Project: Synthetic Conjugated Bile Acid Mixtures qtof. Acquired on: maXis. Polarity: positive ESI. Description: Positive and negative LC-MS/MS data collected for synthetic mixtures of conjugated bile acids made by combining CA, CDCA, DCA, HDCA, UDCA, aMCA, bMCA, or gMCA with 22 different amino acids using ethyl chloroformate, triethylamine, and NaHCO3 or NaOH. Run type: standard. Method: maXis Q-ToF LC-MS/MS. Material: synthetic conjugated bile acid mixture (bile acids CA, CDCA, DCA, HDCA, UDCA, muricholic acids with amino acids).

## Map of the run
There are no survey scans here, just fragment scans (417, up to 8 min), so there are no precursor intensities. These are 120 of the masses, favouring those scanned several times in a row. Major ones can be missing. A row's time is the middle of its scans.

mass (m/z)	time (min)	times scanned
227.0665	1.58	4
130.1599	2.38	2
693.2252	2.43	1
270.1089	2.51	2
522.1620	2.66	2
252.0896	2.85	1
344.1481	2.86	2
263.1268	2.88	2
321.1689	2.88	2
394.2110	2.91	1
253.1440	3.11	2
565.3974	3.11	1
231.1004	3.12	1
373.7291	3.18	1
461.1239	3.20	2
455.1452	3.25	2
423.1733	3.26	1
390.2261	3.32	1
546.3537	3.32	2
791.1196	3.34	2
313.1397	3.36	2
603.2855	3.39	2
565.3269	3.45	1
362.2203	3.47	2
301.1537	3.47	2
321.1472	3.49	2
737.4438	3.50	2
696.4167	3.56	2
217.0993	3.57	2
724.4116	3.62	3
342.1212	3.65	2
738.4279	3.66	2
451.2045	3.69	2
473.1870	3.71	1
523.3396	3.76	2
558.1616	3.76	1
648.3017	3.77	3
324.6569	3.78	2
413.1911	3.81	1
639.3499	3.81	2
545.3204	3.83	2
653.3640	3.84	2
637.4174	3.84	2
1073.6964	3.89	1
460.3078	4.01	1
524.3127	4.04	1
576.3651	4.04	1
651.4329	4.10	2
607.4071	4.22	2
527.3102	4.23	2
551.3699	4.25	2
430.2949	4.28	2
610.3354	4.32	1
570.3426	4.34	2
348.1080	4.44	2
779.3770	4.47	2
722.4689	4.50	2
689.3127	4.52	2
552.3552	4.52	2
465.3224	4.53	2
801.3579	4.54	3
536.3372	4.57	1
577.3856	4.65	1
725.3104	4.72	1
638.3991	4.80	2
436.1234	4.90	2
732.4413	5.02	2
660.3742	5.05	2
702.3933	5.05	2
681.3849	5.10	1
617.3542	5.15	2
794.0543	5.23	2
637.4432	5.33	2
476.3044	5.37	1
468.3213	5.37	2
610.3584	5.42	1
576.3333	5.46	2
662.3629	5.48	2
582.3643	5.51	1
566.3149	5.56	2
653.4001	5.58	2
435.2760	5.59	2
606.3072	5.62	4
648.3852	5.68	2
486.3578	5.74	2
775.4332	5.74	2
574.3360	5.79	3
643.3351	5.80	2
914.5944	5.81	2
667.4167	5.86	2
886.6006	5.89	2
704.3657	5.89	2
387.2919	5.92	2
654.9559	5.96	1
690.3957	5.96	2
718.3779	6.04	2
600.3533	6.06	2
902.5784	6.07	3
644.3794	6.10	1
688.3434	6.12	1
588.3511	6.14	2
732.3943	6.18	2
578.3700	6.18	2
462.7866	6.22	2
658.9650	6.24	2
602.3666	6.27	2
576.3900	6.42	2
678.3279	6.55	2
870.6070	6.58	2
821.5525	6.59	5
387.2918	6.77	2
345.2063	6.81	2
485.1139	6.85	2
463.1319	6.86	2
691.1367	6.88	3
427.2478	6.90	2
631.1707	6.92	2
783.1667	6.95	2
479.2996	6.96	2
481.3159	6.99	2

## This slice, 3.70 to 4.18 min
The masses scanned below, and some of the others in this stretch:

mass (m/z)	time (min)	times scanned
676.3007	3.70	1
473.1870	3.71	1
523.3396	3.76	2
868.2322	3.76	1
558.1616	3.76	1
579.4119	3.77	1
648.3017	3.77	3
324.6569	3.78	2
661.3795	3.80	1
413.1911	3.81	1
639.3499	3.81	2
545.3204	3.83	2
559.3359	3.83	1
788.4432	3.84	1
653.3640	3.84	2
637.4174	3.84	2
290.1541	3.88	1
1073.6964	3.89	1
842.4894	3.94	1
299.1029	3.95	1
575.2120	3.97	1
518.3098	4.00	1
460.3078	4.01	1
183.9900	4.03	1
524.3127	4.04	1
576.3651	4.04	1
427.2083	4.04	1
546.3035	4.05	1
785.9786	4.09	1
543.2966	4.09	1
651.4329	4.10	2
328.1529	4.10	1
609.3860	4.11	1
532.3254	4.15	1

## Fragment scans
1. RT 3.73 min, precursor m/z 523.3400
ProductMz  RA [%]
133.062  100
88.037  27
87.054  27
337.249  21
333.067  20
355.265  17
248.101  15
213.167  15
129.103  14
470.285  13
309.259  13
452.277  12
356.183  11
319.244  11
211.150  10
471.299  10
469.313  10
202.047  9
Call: Ion C28H47N2O7+, likely [M+H]+ of C28H46N2O7; structure open. Likely class: Steroids and steroid derivatives.
Candidates for C28H46N2O7 [M+H]+, with the chance of each: CC(CCC(=O)NC(CC(N)=O)C(=O)O)C1C(O)CC2C3C(O)CC4CC(O)CCC4(C)C3CCC21C (in silico): 7%; Asn-aMCA, CC(CCC(=O)NC(CC(N)=O)C(=O)O)C1CCC2C3C(O)C(O)C4CC(O)CCC4(C)C3CCC12C (in silico): 5%; none of these: 88%
Annotated peaks: 129.103 C6H13N2O+; 133.062 C4H9N2O3+; 211.150 C16H19+; 213.167 C16H21+; 469.313 C28H41N2O4+

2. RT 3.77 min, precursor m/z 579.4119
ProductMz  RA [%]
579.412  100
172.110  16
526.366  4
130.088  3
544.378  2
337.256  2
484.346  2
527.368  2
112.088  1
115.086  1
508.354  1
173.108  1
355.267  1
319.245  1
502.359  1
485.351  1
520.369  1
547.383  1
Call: Ion C31H55N4O6+, likely [M+H]+ of C31H54N4O6; structure open.
Candidates for C31H54N4O6 [M+H]+, with the chance of each: COC(=O)C(CCCNC(=N)N)NC(=O)CCC(C)C1CCC2C3C(O)C(O)C4CC(O)CCC4(C)C3CCC12C (in silico): 14%; none of these: 86%
Annotated peaks: 112.088 C5H10N3+; 115.086 C5H11N2O+; 130.088 C6H12NO2+; 172.110 C7H14N3O2+; 173.108 C11H13N2+; 355.267 C24H35O2+; 484.346 C30H46NO4+; 485.351 C28H45N4O3+; 502.359 C30H48NO5+; 520.369 C30H50NO6+; 526.366 C31H48N3O4+; 544.378 C31H50N3O5+; 579.412 precursor

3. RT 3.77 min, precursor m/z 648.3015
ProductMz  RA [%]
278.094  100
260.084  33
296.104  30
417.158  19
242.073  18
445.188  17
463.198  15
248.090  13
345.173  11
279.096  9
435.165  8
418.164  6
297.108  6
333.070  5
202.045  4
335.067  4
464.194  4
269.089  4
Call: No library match. Ranked ion formulas (unconfirmed): C33H46NO12+ 0.18.

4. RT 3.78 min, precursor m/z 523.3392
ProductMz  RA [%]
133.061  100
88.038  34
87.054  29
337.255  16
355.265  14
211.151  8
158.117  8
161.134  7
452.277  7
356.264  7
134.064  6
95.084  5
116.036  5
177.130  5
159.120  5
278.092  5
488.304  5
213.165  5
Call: Ion C28H47N2O7+, likely [M+H]+ of C28H46N2O7; structure open. Likely class: Steroids and steroid derivatives.
Annotated peaks: 116.036 C4H6NO3+; 133.061 C4H9N2O3+; 158.117 C8H16NO2+; 161.134 C12H17+; 177.130 C12H17O+; 211.151 C16H19+; 213.165 C16H21+; 356.264 C23H34NO2+; 488.304 C28H42NO6+

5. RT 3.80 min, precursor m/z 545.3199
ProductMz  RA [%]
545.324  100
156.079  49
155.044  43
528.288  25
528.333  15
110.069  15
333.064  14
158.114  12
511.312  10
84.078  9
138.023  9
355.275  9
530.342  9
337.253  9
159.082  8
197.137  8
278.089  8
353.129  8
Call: Appears at about the same time as scan 1, and together they fit one molecule, C28H46N2O7, as [M+H]+ there and [M+Na]+ here. The ion is then C28H46N2NaO7+.
Annotated peaks: 155.044 C4H8N2NaO3+; 156.079 C9H11NNa+; 159.082 C11H11O+; 545.324 precursor

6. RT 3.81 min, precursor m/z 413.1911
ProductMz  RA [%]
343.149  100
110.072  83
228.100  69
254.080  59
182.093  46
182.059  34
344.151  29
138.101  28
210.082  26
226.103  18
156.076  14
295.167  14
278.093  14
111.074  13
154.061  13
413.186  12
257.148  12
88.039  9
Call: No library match. No confident formula. By mass alone: 88.039 C3H6NO2+.

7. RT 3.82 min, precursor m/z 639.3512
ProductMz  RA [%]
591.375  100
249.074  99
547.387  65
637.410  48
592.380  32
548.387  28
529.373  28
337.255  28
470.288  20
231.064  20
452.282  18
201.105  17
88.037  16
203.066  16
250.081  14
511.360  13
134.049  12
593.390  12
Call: Ion formula probably C32H51N2O11+. Much of the strong signal is not assigned to this ion.

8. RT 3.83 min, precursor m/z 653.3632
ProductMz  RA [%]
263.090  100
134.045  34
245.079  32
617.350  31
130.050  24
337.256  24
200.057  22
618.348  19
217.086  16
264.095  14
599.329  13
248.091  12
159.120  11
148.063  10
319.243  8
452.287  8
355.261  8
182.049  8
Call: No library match. No confident formula. Precursor loses 2 H2O to 617.350.

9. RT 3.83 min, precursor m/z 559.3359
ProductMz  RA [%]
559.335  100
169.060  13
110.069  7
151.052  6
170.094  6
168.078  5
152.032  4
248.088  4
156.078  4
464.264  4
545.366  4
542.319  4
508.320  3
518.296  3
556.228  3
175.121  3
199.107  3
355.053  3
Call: Ion formula probably C29H48N2NaO7+. A better scan would help confirm this.
Annotated peaks: 152.032 C5H7NNaO3+; 169.060 C5H10N2NaO3+; 170.094 C10H13NNa+; 175.121 C9H16N2Na+; 559.335 precursor

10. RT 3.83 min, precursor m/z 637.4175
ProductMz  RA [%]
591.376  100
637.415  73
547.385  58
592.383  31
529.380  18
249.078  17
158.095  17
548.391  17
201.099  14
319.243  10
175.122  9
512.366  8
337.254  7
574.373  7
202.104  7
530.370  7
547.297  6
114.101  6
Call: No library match. No confident formula. Precursor loses C2H6O to 591.376.

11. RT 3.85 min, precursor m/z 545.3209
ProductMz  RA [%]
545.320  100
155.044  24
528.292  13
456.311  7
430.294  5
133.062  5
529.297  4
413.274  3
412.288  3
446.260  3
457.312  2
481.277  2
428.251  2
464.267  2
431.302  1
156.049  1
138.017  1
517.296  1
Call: Elutes with scan 1, and together they fit one molecule, C28H46N2O7, as [M+H]+ there and [M+Na]+ here. So this ion is probably C28H46N2NaO7+.
Annotated peaks: 133.062 C4H9N2O3+; 138.017 C4H5NNaO3+; 155.044 C4H8N2NaO3+; 413.274 C26H37O4+; 430.294 C24H41NNaO4+; 446.260 C25H36NO6+; 517.296 C26H42N2NaO7+; 528.292 C28H43NNaO7+; 545.320 precursor

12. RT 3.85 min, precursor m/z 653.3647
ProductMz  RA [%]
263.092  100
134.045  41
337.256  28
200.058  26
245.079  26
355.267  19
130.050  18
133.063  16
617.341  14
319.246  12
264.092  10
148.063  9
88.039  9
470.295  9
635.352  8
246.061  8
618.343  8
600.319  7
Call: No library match. No confident formula. By mass alone: 88.039 C3H6NO2+.

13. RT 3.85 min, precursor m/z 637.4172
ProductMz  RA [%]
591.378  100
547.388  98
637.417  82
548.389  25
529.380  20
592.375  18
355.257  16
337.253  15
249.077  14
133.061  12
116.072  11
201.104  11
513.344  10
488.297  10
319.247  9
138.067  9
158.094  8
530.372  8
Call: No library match. No confident formula. Precursor loses C2H6O to 591.378. By mass alone: 116.072 C5H10NO2+.

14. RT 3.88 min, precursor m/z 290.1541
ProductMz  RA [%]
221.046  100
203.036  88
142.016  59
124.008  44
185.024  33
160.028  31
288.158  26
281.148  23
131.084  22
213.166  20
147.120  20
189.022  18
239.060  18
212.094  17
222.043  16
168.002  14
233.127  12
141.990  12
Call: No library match. No confident formula.

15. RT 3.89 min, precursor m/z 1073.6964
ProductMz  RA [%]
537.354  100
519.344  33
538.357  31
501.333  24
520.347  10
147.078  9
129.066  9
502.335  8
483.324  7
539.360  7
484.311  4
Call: Composition C58H97N4O14+; not identified further. Much of the strong signal is not assigned to this ion.

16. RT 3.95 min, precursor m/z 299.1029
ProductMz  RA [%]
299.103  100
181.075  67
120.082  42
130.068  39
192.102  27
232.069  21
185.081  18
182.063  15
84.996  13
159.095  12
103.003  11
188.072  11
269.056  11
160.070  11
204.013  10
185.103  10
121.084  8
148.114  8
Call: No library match. No confident formula. By mass alone: 148.114 C10H14N+, 120.082 C8H10N+, 103.003 C3H3O4+.

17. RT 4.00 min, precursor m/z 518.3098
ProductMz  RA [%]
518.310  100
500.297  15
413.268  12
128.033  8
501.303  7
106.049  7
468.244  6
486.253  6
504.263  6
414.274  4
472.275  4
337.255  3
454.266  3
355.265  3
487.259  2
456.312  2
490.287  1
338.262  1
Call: Ion C27H45NNaO7+, likely [M+Na]+ of C27H45NO7; structure open.

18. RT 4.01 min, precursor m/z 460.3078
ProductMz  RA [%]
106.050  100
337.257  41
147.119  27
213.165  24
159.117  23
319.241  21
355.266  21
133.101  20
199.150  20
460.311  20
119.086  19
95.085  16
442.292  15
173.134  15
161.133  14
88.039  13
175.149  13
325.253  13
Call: Comes out with scan 17, and together they fit one molecule, C27H45NO7, as [M+Na]+ there and [M+H-2H2O]+ here. So this ion is probably C27H42NO5+.
Annotated peaks: 88.039 C3H6NO2+; 106.050 C3H8NO3+; 119.086 C9H11+; 133.101 C10H13+; 147.119 C11H15+; 159.117 C12H15+; 161.133 C12H17+; 173.134 C13H17+; 175.149 C13H19+; 199.150 C15H19+; 213.165 C16H21+; 325.253 C23H33O+; 337.257 C24H33O+; 355.266 C24H35O2+; 460.311 precursor

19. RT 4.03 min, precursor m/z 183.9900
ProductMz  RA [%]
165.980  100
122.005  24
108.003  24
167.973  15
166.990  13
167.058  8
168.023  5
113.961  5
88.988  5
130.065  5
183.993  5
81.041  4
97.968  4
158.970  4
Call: Ion formula probably C7H6NOS2+. This spectrum alone may not be enough to confirm it.
Candidates for C7H5NOS2 [M+H]+, with the chance of each: 2-hydroxysulfanyl-1,3-benzothiazole, OSc1nc2ccccc2s1: 31%; none of these: 69%
Annotated peaks: 165.980 C7H4NS2+

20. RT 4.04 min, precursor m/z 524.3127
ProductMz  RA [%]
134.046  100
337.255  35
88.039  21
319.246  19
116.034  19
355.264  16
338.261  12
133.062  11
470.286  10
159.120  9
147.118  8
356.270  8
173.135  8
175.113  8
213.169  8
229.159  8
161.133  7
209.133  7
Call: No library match. No confident formula. Precursor loses 3 H2O to 470.286. By mass alone: 147.118 C11H15+, 116.034 C4H6NO3+, 88.039 C3H6NO2+.

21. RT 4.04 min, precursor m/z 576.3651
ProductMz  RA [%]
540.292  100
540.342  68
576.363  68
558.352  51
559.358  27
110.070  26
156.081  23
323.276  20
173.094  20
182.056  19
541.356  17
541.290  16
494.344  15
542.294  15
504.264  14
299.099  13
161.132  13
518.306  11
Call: Ion formula probably C31H50N3O7+.

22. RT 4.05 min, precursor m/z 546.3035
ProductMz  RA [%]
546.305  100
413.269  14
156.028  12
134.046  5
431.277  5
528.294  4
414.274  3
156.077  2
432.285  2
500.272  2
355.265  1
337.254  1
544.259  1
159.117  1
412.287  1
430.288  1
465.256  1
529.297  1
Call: Asp-CA, CC(CCC(=O)NC(CC(=O)O)C(=O)O)C1CCC2C3C(O)CC4CC(O)CCC4(C)C3CC(O)C12C or a close isomer (C28H45NO8, [M+Na]+). Likely class: Steroids and steroid derivatives.
Annotated peaks: 134.046 C4H8NO4+; 156.028 C4H7NNaO4+; 159.117 C12H15+; 431.277 C24H40NaO5+; 528.294 C28H43NNaO7+; 546.305 precursor

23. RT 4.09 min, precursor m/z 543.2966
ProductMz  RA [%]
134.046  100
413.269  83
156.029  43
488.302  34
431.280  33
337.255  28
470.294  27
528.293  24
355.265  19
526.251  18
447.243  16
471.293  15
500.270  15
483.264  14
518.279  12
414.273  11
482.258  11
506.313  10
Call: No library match. No confident formula.

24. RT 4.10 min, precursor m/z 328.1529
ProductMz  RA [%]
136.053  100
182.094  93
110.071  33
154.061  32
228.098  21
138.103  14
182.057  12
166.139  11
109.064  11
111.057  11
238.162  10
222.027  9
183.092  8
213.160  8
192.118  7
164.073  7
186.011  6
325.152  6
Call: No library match. No confident formula. Precursor loses C6H10O4 to 182.094. By mass alone: 111.057 C5H7N2O+.

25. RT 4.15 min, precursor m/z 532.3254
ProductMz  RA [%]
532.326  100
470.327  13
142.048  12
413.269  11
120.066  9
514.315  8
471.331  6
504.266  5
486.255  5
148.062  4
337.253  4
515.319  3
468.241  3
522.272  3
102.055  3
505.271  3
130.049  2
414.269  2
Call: Likely Thr-CA, CC(O)C(NC(=O)CCC(C)C1CCC2C3C(O)CC4CC(O)CCC4(C)C3CC(O)C12C)C(=O)O or a close isomer (C28H47NO7, [M+Na]+). Likely class: Steroids and steroid derivatives.
Annotated peaks: 102.055 C4H8NO2+; 120.066 C4H10NO3+; 130.049 C3H9NNaO3+; 142.048 C4H9NNaO3+; 148.062 C5H10NO4+; 337.253 C22H34NaO+; 414.269 C25H36NO4+; 470.327 C27H45NNaO4+; 514.315 C28H45NNaO6+; 532.326 precursor

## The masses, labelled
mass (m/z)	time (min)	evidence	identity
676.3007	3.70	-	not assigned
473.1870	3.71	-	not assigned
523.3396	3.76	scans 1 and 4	probably C28H46N2O7 [M+H]+
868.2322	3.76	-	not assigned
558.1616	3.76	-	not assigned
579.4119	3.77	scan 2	probably C31H54N4O6 [M+H]+
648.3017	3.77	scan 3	not assigned
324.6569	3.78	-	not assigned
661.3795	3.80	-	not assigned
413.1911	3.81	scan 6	not assigned
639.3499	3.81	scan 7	tentatively C32H51N2O11+ (the spectrum may be mixed)
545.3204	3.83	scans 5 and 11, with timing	probably [M+Na]+ of the molecule that gives 523.3396 (C28H46N2O7)
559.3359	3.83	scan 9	tentatively C29H48N2NaO7+
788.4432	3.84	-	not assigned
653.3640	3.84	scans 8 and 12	not assigned
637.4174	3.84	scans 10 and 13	not assigned
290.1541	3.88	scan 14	not assigned
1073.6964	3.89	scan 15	probably C58H97N4O14+ (the spectrum may be mixed)
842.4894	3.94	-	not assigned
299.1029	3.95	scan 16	not assigned
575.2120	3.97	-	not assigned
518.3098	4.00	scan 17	probably C27H45NO7 [M+Na]+
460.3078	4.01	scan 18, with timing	probably [M+H-2H2O]+ of the molecule that gives 518.3098 (C27H45NO7)
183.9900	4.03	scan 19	tentatively C7H6NOS2+
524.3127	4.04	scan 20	not assigned
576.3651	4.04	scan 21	tentatively C31H50N3O7+
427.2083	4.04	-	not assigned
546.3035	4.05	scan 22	Asp-CA or an isomer, C28H45NO8 [M+Na]+
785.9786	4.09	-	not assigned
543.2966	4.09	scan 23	not assigned
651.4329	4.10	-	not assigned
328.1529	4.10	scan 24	not assigned
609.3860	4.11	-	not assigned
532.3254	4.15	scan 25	likely Thr-CA or an isomer, C28H47NO7 [M+Na]+

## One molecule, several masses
- At 3.76 min, 2 masses probably come from one molecule, C28H46N2O7: 523.3396 [M+H]+ and 545.3204 [M+Na]+.
- At 4.00 min, 2 masses probably come from one molecule, C27H45NO7: 518.3098 [M+Na]+ and 460.3078 [M+H-2H2O]+.